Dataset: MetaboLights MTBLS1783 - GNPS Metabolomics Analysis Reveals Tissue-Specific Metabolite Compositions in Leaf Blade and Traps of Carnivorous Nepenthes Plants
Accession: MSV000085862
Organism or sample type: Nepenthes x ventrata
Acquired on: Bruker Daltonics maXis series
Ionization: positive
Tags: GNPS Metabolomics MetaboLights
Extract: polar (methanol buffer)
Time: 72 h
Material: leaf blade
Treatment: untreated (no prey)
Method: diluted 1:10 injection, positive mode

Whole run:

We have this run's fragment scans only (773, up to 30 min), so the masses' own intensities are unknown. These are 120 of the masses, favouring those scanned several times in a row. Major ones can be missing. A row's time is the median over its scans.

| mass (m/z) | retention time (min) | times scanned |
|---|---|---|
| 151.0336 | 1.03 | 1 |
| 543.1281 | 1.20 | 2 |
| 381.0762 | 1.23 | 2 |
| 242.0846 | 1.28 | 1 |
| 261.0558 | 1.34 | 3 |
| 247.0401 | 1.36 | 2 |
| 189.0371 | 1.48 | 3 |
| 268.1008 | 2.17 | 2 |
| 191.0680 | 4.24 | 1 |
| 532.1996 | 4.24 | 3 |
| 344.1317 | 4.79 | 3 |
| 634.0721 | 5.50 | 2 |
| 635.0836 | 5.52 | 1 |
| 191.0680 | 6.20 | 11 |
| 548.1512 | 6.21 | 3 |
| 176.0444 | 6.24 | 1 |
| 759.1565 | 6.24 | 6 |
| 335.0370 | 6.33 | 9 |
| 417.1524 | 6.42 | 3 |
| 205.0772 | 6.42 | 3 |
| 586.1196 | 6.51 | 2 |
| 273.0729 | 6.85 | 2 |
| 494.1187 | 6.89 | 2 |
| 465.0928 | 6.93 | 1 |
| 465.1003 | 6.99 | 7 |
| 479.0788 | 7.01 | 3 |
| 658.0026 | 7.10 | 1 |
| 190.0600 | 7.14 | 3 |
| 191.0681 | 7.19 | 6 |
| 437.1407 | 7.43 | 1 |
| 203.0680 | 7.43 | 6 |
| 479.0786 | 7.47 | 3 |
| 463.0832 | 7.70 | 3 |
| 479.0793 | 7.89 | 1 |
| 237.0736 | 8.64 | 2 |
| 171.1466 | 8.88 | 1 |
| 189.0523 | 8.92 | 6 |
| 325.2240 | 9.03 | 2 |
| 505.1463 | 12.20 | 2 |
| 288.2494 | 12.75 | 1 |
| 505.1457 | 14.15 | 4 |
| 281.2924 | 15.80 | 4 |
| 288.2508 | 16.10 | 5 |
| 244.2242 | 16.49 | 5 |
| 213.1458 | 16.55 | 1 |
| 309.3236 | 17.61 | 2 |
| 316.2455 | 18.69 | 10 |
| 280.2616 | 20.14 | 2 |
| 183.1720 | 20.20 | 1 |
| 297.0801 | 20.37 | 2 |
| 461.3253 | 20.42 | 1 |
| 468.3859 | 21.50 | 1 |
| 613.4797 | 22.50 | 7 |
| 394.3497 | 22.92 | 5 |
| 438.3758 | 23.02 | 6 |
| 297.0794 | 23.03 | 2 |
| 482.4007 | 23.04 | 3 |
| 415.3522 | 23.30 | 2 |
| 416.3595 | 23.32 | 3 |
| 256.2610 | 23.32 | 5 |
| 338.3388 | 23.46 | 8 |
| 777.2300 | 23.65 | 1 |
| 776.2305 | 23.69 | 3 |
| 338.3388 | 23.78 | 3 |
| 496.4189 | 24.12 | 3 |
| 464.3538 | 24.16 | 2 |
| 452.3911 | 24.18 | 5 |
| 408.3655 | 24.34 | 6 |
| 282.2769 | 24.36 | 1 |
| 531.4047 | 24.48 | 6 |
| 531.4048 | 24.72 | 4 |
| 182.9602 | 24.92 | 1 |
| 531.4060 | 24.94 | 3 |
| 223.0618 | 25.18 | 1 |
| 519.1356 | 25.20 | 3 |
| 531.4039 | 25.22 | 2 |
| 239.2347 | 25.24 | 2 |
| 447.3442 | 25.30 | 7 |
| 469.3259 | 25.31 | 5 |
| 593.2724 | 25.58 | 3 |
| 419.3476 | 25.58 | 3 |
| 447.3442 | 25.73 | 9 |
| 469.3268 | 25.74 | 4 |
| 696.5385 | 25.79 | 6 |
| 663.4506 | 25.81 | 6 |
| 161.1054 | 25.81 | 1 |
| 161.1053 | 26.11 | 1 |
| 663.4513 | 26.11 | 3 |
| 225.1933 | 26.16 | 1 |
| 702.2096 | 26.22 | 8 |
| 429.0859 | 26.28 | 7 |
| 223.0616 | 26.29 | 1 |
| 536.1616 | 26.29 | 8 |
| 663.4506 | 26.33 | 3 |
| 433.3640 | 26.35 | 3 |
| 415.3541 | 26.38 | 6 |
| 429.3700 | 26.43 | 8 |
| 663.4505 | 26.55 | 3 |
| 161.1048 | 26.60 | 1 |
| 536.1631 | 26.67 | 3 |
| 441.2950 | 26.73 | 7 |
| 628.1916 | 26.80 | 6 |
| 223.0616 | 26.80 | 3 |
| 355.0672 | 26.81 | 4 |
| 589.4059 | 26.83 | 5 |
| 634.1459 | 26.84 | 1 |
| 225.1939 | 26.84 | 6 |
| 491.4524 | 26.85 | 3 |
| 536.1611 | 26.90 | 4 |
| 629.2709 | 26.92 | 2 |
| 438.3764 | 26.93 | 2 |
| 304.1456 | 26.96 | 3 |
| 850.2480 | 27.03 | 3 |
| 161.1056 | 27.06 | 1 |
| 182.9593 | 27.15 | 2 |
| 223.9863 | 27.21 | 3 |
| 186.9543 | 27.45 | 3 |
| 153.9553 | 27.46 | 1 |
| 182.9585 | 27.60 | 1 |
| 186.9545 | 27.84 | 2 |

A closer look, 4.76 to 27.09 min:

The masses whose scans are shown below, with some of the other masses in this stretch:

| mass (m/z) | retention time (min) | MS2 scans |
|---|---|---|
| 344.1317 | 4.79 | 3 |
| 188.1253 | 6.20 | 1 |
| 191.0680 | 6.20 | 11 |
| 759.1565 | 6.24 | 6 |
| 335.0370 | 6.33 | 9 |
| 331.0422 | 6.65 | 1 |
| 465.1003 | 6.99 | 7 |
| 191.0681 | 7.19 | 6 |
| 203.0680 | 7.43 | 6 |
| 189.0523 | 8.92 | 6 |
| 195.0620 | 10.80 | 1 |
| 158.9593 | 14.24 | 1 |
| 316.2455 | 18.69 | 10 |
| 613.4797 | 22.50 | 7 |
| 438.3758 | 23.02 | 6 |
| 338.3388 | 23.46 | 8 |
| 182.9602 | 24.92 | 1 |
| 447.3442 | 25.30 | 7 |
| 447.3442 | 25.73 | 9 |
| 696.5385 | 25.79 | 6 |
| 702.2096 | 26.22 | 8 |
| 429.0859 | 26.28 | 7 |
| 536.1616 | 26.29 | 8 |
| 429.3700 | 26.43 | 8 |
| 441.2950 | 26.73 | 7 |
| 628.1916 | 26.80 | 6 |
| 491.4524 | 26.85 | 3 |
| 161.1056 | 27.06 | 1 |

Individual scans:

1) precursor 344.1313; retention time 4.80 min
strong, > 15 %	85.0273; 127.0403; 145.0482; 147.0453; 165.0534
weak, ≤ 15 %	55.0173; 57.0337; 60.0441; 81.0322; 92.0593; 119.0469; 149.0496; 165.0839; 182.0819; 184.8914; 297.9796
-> C15H22NO8+; most likely C15H18O8 as [M+NH4]+. No structure assigned.

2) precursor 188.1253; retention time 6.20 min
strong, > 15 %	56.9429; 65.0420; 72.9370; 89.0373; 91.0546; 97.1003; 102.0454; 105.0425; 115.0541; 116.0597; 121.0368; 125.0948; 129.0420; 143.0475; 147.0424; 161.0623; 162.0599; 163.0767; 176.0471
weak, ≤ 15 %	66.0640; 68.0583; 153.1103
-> Low-mass fragments fit 97.1003 C7H13+. No confident formula. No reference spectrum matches.

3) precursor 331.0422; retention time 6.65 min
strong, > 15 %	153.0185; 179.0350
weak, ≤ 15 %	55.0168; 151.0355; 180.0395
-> Ion formula probably C16H11O8+. A better scan would help confirm this.

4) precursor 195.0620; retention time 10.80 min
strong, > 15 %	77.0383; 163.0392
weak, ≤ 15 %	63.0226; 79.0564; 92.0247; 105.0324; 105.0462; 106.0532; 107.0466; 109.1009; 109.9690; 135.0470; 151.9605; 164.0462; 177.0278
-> Ion formula probably C8H12NaO4+. Some main peaks are unassigned, so the spectrum may be mixed.

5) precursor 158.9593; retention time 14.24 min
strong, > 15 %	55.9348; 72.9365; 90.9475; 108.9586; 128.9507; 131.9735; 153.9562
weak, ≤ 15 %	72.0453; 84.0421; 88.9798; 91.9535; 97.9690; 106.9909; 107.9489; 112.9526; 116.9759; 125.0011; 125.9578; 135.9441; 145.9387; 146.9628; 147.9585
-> Reads as inorganic or metal-containing ion. (p = 0.80)

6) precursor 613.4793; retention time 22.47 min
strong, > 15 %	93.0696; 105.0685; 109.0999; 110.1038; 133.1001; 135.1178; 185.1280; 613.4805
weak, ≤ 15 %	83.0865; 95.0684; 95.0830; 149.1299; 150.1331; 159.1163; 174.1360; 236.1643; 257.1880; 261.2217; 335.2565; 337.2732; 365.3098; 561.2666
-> Ion formula probably C39H65O5+.

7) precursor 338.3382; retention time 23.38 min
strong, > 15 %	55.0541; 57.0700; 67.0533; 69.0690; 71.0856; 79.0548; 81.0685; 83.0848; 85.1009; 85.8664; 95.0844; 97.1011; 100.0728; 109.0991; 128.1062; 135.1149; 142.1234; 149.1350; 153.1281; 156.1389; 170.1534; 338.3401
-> Ion formula probably C22H44NO+. (p = 0.80).
Assigned peaks: 55.0541: C4H7+ | 57.0700: C4H9+ | 67.0533: C5H7+ | 69.0690: C5H9+ | 71.0856: C5H11+ | 79.0548: C6H7+ | 81.0685: C6H9+ | 83.0848: C6H11+ | 85.1009: C6H13+ | 95.0844: C7H11+ | 97.1011: C7H13+ | 128.1062: C7H14NO+ | 142.1234: C8H16NO+ | 153.1281: C10H17O+ | 156.1389: C9H18NO+ | 170.1534: C10H20NO+ | 338.3401: precursor

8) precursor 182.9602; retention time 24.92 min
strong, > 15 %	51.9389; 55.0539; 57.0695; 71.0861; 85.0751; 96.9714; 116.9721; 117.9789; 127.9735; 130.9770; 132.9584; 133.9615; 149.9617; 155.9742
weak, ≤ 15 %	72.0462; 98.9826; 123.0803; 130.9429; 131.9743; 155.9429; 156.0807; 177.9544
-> No confident formula. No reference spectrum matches.

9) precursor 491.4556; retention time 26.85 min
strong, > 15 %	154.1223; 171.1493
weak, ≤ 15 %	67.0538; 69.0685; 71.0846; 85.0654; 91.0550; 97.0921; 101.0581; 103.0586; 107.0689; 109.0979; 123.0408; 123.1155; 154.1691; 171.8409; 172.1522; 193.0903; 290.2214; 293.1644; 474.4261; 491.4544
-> Ranked ion formulas (unconfirmed): C31H59N2O2+, score 0.97. Top candidate: [M+H]+ of C31H58N2O2. Assuming C31H59N2O2+: peaks explained: 474.4261 C31H56NO2+, 171.1493 C9H19N2O+, 154.1223 C9H16NO+, 123.1155 C9H15+, 91.0550 C7H7+, 85.0654 C5H9O+, 71.0846 C5H11+. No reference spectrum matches.

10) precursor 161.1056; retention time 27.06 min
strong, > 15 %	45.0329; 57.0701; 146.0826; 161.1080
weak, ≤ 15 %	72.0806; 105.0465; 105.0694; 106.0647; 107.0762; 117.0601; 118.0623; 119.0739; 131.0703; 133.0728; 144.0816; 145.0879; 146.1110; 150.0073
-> Ion formula probably C10H13N2+. A better scan would help confirm this. (p = 0.80).
Assigned peaks: 57.0701: C4H9+ | 72.0806: C4H10N+ | 105.0694: C8H9+ | 106.0647: C7H8N+ | 119.0739: C8H9N+• | 144.0816: C10H10N+ | 145.0879: C10H11N+• | 146.0826: C9H10N2+• | 161.1080: precursor
Structure candidates for C10H12N2 [M+H]+, most likely first: 2,5,6-Trimethylbenzimidazole, Cc1nc2cc(C)c(C)cc2[nH]1, p=0.08 | 7-ethenyl-1,2,3,4-tetrahydro-1,6-naphthyridine, C=Cc1cc2c(cn1)CCCN2, p=0.05 | 2-methyl-1-phenyl-3H-pyrazole, CN1CC=CN1c1ccccc1, p=0.05 | 6-ethenyl-1,2,3,4-tetrahydro-1,7-naphthyridine, C=Cc1cc2c(cn1)NCCC2, p=0.03 | something else, p=0.79

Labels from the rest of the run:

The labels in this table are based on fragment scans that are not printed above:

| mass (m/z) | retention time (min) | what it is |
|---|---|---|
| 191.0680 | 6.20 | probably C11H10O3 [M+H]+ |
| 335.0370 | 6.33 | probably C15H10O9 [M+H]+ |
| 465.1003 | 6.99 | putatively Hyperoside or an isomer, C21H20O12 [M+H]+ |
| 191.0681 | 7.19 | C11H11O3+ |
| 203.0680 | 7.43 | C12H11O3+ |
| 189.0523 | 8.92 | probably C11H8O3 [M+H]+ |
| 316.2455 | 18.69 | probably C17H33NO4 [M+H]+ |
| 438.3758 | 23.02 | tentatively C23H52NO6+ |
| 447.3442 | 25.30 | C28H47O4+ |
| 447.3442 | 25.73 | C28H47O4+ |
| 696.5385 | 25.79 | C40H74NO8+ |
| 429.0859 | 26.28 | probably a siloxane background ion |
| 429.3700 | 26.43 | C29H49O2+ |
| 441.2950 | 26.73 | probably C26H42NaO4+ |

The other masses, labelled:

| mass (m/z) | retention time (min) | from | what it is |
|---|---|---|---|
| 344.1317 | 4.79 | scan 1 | probably C15H18O8 [M+NH4]+ |
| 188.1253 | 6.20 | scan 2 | not assigned |
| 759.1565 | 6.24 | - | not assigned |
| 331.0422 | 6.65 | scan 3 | tentatively C16H11O8+ |
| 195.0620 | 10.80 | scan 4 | tentatively C8H12NaO4+ (the spectrum may be mixed) |
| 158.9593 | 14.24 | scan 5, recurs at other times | probably an inorganic or metal-containing ion (perhaps background, or a peak's tail) |
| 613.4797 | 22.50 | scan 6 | tentatively C39H65O5+ |
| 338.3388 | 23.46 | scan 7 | tentatively C22H44NO+ |
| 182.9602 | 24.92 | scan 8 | not assigned |
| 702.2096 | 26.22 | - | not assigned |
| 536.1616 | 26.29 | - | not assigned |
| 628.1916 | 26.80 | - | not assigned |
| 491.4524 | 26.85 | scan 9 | not assigned |
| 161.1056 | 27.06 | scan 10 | tentatively C10H13N2+ |